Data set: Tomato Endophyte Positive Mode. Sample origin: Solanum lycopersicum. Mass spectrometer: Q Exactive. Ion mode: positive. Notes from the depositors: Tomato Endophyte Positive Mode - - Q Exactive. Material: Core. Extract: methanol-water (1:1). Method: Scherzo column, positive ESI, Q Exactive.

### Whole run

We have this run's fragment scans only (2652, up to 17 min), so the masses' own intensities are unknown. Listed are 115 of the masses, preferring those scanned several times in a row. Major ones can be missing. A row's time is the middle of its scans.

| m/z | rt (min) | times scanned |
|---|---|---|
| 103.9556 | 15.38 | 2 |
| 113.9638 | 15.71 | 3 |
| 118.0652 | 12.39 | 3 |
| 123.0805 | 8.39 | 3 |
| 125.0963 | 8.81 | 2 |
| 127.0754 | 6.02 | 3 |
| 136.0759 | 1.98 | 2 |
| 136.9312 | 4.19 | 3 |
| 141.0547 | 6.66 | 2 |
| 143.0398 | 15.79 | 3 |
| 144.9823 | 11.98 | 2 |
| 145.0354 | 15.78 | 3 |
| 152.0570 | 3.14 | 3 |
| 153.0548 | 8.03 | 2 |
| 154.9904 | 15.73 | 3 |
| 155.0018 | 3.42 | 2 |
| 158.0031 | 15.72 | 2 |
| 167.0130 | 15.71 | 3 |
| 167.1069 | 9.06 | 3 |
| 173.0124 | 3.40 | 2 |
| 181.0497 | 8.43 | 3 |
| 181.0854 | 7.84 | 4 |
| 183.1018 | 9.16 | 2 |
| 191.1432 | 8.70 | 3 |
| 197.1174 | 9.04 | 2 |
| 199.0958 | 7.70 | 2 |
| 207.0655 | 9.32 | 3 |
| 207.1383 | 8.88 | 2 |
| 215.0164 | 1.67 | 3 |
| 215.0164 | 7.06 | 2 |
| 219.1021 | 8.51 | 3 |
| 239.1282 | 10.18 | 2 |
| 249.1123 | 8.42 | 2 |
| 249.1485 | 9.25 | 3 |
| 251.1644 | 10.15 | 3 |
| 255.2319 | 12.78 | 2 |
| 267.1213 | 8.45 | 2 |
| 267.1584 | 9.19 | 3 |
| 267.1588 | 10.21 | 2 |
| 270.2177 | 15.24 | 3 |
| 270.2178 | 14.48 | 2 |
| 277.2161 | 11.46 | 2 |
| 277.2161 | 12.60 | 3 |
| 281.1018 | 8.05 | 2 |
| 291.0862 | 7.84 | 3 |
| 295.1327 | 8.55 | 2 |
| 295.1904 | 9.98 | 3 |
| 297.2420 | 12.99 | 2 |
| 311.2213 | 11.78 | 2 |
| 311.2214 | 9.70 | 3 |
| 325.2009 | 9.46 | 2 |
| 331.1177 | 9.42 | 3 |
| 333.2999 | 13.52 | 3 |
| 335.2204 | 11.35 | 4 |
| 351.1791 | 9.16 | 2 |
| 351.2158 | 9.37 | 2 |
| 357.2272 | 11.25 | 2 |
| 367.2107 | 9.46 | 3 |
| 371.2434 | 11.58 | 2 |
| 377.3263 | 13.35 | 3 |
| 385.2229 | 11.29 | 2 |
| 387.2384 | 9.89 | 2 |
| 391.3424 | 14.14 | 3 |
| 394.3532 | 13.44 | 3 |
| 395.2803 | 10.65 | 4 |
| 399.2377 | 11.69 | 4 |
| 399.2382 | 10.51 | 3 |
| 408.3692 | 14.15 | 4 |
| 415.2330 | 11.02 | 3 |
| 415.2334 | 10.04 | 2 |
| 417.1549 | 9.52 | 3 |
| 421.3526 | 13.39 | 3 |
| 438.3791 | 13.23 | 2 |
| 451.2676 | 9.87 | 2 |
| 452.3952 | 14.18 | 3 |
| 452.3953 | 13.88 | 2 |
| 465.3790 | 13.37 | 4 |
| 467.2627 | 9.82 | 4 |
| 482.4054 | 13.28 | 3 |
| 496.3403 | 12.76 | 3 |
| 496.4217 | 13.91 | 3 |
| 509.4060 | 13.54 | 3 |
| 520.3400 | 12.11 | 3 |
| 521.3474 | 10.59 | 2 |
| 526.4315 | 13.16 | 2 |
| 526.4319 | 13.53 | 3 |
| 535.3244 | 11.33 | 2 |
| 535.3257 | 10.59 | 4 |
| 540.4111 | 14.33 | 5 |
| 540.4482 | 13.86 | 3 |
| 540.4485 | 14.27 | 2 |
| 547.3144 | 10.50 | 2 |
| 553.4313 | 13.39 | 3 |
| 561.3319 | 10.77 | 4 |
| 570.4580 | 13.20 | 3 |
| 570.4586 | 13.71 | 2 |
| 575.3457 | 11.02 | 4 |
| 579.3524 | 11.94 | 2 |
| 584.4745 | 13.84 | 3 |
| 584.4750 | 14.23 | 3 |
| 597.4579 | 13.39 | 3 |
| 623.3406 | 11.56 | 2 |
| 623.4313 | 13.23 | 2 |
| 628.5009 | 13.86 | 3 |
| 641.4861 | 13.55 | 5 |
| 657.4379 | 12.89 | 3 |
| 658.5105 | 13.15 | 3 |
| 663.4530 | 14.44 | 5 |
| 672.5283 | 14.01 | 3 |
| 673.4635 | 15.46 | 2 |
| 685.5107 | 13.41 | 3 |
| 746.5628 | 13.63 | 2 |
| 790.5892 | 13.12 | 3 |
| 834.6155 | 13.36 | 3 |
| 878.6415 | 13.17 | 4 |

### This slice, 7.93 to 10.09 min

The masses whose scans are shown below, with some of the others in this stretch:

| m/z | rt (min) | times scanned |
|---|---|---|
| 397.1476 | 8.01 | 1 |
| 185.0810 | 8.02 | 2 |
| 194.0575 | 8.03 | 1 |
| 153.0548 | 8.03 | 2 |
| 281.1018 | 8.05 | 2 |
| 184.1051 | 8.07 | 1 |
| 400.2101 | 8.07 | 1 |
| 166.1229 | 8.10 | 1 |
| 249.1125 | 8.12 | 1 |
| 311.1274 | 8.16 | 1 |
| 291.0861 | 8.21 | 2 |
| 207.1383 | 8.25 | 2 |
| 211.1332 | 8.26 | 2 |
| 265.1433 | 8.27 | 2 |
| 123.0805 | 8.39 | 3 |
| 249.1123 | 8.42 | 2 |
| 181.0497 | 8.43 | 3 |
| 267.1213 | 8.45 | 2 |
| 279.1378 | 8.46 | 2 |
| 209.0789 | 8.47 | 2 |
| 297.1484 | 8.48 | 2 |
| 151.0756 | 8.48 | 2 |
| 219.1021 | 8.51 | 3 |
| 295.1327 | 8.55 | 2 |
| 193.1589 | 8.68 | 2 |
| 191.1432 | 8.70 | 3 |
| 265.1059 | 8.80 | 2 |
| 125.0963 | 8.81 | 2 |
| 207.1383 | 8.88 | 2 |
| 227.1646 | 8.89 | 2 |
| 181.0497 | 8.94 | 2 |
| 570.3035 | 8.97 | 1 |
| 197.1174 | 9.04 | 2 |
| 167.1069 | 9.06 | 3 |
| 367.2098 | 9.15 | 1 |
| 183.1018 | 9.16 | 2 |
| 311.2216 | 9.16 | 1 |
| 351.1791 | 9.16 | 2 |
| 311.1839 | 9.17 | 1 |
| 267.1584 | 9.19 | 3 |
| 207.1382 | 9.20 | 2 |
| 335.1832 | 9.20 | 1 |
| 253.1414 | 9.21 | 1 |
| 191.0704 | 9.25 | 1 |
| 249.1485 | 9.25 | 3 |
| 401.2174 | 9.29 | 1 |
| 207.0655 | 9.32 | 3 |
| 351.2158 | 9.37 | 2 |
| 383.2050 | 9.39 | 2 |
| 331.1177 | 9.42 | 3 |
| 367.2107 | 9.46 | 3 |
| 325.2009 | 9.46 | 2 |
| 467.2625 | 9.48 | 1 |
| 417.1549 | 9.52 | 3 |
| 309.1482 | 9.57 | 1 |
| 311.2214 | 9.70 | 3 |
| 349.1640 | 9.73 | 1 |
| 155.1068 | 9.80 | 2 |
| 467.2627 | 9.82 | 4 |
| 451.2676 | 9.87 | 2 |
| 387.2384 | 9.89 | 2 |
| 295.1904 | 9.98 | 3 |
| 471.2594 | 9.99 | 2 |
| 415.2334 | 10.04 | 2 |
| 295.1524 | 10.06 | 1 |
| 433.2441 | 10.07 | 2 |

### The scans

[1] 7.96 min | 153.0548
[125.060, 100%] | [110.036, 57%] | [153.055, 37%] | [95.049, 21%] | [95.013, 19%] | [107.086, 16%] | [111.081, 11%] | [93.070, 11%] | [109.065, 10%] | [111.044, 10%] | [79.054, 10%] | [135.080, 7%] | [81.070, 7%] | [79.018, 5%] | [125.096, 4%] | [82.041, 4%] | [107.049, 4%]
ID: Assigned product ions: 125.060 C7H9O2+, 95.049 C6H7O+. Composition C8H9O3+; not identified further. Possibly formed in the source. Estimated probability 1.00.

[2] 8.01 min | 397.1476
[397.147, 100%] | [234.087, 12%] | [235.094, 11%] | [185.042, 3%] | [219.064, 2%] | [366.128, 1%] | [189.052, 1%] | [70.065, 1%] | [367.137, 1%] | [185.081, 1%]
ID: Losses from the precursor: C6H10O5 to 235.094. Tentatively Dihydrosyringin, COc1cc(CCCO)cc(OC)c1OC1OC(CO)C(O)C(O)C1O or a related isomer (C17H26O9, [M+Na]+). Estimated probability 0.54. Likely class: Organooxygen compounds.

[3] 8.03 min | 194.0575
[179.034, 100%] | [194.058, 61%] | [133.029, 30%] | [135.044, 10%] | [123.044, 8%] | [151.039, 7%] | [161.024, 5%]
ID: Likely calcium adduct ion: CaC4H14N2O4+. Estimated probability 0.63.

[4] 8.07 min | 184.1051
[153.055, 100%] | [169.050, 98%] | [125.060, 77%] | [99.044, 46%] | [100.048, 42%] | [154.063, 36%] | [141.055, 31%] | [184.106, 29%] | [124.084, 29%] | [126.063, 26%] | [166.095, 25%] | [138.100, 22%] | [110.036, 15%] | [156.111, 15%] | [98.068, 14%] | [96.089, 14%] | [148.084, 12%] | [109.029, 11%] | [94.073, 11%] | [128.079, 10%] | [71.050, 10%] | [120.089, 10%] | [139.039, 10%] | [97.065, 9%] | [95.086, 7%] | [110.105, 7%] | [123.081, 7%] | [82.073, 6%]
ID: Losses from the precursor: H2O to 166.095, CO to 156.111, CH2O2 to 138.100, C2H4O2 to 124.084. Composition C10H15O3+; not identified further. What was isolated is the M+1 isotope of that ion.

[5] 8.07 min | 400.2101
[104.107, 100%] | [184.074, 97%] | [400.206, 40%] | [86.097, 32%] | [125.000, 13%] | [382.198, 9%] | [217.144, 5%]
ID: Fragment formulas: 184.074 C5H15NO4P+, 104.107 C5H14NO+. A weak lead: LPC 8:0;O, C16H34NO8P, [M+H]+. Estimated probability 0.62.

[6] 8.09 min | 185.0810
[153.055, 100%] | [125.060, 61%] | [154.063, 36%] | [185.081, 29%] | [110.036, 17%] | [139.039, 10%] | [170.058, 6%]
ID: Putatively 3,4,5-Trimethoxyphenol (C9H12O4, [M+H]+): COc1cc(O)cc(OC)c1OC

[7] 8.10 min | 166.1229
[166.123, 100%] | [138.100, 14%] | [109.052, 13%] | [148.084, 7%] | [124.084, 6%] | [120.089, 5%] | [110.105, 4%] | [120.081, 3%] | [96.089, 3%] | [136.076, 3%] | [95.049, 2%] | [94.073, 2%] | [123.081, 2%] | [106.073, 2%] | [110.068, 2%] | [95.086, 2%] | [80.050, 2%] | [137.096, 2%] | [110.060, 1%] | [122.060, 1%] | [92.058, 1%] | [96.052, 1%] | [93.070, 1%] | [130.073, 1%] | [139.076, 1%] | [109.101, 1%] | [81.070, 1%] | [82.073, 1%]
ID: Losses from the precursor: C2H6O to 120.081. Assigned product ions: 136.076 C8H10NO+, 123.081 C8H11O+, 120.081 C8H10N+, 95.086 C7H11+, 95.049 C6H7O+, 80.050 C5H6N+. Tentative composition C10H16NO+.

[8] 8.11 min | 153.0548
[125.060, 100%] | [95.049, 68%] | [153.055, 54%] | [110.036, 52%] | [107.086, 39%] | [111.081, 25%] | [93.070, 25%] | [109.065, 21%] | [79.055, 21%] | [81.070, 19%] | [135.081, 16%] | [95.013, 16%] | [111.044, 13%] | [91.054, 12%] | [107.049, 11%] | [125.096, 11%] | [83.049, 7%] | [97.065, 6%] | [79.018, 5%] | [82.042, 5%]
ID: Assigned ions: 125.060 C7H9O2+, 109.065 C7H9O+, 95.049 C6H7O+, 79.055 C6H7+. Composition C8H9O3+; not identified further. Possibly formed in the source. Estimated probability 1.00.

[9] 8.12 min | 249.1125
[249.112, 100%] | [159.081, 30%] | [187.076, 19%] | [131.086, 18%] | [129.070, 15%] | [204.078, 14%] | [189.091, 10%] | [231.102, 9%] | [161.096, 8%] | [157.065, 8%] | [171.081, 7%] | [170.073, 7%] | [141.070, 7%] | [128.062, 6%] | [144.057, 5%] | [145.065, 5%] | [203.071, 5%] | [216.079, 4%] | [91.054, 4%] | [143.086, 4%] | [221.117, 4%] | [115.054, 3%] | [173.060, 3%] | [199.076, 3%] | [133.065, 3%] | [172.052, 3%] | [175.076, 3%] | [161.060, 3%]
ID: Composition C14H17O4+; not identified further. Estimated probability 1.00.

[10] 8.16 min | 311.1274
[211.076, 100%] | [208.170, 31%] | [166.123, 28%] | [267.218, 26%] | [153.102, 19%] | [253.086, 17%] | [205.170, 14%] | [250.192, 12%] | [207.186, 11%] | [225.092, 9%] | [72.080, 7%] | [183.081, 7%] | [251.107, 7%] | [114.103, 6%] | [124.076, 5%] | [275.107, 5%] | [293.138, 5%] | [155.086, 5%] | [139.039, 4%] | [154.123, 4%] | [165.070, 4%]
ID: Composition C19H19O4+; not identified further. This scan alone may not settle the call.

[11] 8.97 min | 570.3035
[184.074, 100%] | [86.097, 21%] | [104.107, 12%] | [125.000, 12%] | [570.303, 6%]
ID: By mass alone: 104.107 C5H14NO+, 86.097 C5H12N+. Ranked ion formulas (unconfirmed): C30H45NNaO8+ 0.39. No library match.

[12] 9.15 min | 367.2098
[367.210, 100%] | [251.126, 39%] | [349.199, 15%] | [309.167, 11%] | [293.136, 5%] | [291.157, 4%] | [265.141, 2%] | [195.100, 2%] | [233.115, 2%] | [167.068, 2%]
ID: Losses from the precursor: H2O to 349.199. C18H32NaO6+; most likely C18H32O6 as [M+Na]+. No structure assigned. Estimated probability 0.88.

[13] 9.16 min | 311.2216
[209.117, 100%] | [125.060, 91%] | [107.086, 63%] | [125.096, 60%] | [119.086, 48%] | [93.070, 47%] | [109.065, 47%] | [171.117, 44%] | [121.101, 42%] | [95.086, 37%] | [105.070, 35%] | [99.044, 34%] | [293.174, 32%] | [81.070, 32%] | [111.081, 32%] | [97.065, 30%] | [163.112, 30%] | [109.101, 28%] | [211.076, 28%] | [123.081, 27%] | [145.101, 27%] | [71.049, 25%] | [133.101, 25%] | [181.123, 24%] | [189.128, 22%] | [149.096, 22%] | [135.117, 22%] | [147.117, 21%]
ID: C18H31O4+; most likely C18H30O4 as [M+H]+. No structure assigned. Estimated probability 0.80.

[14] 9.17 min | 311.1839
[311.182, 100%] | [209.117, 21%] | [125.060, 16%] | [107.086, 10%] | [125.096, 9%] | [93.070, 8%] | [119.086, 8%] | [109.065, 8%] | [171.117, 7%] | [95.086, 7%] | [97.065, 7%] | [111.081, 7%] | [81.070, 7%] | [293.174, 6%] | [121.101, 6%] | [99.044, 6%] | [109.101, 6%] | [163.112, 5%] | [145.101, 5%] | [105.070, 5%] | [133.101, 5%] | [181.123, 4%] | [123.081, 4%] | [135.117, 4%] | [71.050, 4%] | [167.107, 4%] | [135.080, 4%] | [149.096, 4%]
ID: Losses from the precursor: H2O to 293.174. Tentative composition C15H28NaO5+. This ion alone may not settle the call. Estimated probability 0.77.

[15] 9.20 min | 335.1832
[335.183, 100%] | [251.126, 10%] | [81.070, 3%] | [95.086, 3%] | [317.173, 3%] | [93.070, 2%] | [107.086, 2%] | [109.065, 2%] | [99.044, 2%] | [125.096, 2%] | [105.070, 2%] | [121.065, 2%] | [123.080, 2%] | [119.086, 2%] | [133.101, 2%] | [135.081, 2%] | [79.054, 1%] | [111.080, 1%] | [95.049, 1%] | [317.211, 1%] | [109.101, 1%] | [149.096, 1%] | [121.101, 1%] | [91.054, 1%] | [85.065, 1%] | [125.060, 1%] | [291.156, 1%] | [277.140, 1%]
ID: Losses from the precursor: H2O to 317.173. By mass alone: 109.065 C7H9O+, 107.086 C8H11+, 95.086 C7H11+, 93.070 C7H9+, 81.070 C6H9+. Ranked ion formulas (unconfirmed): C17H28NaO5+ 0.30. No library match.

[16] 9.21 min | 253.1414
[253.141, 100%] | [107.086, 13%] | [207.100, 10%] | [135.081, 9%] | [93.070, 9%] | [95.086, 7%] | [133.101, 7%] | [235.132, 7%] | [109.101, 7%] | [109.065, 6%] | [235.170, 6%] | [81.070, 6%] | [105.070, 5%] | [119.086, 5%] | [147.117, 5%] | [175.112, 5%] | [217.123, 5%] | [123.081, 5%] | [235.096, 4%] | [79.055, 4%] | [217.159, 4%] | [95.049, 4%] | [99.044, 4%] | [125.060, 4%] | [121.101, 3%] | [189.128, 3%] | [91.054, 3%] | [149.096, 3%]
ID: Losses from the precursor: C2H6O to 207.100. Tentative composition C12H22NaO4+. This spectrum alone may not be enough to confirm it. Estimated probability 0.74.

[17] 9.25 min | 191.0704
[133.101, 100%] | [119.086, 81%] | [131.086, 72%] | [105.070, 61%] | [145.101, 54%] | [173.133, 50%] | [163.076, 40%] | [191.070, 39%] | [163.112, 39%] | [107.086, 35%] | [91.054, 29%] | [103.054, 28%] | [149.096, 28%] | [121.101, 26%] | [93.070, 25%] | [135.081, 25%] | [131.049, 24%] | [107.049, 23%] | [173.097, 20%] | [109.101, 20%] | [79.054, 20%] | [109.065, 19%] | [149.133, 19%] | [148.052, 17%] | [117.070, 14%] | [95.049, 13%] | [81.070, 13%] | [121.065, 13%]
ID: Losses from the precursor: CO to 163.076, C2H4O2 to 131.049, C2H2O3 to 117.070, C3H2O3 to 105.070. Composition C11H11O3+; not identified further. Estimated probability 0.96.

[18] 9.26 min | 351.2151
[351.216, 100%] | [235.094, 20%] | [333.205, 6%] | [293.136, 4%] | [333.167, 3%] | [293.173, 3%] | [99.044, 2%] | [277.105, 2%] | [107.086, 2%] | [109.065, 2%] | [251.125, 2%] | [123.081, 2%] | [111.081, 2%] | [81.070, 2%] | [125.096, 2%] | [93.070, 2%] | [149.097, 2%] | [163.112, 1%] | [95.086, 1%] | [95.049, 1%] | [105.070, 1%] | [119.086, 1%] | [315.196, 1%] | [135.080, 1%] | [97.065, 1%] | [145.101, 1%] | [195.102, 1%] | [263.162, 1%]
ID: Losses from the precursor: H2O to 333.205. Tentative composition C18H32NaO5+. Estimated probability 0.61.

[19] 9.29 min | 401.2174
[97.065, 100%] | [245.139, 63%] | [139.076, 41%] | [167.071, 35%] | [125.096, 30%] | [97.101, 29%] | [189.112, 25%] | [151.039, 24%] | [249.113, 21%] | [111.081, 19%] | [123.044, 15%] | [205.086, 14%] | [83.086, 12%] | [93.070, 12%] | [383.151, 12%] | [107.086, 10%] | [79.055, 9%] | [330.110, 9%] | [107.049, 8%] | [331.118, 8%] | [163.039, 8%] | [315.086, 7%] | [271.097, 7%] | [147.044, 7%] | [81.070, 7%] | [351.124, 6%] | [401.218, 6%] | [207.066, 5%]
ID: Tentative composition C20H33O8+. This spectrum alone may not be enough to confirm it. Estimated probability 0.63.

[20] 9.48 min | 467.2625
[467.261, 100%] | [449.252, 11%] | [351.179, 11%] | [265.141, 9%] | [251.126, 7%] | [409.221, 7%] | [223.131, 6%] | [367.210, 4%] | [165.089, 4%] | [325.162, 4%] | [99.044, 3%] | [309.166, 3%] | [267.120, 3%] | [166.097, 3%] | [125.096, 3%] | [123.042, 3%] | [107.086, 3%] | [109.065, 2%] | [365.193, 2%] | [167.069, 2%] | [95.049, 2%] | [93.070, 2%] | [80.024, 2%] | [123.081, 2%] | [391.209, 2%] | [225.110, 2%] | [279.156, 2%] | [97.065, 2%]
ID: Losses from the precursor: H2O to 449.252. C23H40NaO8+; most likely C23H40O8 as [M+Na]+. No structure assigned. This scan alone may not settle the call. Estimated probability 0.89.

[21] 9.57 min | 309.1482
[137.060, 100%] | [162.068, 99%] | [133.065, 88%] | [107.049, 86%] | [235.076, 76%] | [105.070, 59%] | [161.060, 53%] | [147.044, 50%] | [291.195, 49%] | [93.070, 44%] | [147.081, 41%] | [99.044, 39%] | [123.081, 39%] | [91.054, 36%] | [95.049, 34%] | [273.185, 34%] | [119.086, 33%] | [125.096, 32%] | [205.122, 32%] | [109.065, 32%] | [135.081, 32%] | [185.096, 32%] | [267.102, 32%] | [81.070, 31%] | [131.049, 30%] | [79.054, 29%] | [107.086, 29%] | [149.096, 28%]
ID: Losses from the precursor: C3H6 to 267.102. Tentative composition C20H21O3+. Estimated probability 0.81.
Candidates for C20H22O4 [M+H-H2O]+, with the chance of each:
Galeon, COc1cc2ccc1Oc1cc(ccc1O)CCC(=O)CCCC2, p=0.10
none of these, p=0.90

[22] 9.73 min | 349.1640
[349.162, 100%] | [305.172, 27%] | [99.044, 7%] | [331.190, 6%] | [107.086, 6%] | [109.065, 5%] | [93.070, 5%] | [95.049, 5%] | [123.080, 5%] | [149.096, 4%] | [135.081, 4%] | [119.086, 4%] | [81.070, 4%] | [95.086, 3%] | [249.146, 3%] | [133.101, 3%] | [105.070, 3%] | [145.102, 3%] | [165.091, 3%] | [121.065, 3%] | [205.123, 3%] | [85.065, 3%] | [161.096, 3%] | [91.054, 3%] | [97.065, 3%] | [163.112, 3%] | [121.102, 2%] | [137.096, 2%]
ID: Tentative composition C17H26NaO6+. Estimated probability 0.61.

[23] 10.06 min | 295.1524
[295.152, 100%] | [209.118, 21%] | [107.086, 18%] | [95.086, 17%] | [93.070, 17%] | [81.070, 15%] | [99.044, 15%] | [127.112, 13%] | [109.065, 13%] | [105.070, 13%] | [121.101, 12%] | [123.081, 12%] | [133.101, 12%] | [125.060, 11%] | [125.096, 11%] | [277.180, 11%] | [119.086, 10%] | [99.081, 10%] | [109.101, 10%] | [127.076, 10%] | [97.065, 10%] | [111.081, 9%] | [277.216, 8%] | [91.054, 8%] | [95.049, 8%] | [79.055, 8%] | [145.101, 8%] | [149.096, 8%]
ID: Tentative composition C14H24NaO5+. This ion alone may not settle the call. Estimated probability 0.89.

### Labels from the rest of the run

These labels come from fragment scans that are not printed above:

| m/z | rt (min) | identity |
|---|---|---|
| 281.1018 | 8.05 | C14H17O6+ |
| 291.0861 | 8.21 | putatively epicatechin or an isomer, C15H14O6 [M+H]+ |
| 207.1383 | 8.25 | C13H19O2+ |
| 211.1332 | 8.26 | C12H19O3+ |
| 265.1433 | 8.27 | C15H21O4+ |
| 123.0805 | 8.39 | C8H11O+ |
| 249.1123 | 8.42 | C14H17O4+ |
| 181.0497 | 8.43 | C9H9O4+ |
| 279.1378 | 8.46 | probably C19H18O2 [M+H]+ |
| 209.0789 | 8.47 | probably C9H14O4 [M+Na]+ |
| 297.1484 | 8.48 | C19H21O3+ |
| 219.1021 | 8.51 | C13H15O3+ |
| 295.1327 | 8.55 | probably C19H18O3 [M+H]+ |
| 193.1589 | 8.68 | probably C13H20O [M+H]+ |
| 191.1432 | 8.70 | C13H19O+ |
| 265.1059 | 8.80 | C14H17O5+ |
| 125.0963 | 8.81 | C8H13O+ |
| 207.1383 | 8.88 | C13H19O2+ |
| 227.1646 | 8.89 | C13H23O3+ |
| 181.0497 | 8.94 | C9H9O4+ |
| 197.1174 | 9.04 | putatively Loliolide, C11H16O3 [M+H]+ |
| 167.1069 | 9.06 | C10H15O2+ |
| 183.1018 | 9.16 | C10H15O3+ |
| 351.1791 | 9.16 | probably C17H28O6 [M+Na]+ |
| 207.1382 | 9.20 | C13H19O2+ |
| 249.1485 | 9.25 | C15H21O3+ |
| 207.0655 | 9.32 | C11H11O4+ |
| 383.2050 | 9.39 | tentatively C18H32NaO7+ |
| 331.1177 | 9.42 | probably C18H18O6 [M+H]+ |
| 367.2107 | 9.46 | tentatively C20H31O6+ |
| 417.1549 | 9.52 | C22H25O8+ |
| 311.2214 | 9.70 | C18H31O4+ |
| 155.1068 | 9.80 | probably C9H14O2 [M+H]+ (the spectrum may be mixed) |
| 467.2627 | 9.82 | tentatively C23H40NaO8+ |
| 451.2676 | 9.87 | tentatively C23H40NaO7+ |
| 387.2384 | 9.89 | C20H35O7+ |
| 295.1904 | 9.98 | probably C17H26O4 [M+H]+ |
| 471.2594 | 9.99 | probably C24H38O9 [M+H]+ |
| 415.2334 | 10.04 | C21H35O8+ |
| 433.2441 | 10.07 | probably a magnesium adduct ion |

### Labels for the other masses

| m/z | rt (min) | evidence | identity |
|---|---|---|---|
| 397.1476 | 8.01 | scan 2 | tentatively Dihydrosyringin or an isomer, C17H26O9 [M+Na]+ |
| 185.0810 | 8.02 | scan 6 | putatively 3,4,5-Trimethoxyphenol, C9H12O4 [M+H]+ |
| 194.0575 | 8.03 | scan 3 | probably a calcium adduct ion |
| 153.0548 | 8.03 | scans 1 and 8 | C8H9O3+ |
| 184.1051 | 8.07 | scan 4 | perhaps an isotope peak of C10H15O3+ |
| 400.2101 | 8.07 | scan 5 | tentatively LPC 8:0;O, C16H34NO8P [M+H]+ |
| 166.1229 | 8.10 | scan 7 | tentatively C10H16NO+ |
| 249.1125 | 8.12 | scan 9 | C14H17O4+ |
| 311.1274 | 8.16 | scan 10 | probably C19H19O4+ |
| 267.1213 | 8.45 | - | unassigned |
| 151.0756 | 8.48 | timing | probably [M+H-2H2O]+ of the molecule that gives 209.0789 (C9H14O4) |
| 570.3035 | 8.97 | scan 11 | unassigned |
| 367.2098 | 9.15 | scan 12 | probably C18H32O6 [M+Na]+ |
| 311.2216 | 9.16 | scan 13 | probably C18H30O4 [M+H]+ |
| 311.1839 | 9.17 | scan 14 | tentatively C15H28NaO5+ |
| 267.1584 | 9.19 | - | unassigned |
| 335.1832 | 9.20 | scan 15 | unassigned |
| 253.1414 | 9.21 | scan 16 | tentatively C12H22NaO4+ |
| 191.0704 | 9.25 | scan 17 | C11H11O3+ |
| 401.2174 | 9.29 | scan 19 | tentatively C20H33O8+ |
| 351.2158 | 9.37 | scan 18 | tentatively C18H32NaO5+ |
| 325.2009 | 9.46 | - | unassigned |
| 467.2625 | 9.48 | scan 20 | probably C23H40O8 [M+Na]+ |
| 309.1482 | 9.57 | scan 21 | tentatively C20H21O3+ |
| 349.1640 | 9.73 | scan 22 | tentatively C17H26NaO6+ |
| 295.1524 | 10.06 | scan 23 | tentatively C14H24NaO5+ |

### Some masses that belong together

- At 8.47 min, 2 masses probably come from one molecule, C9H14O4: 209.0789 [M+Na]+ and 151.0756 [M+H-2H2O]+.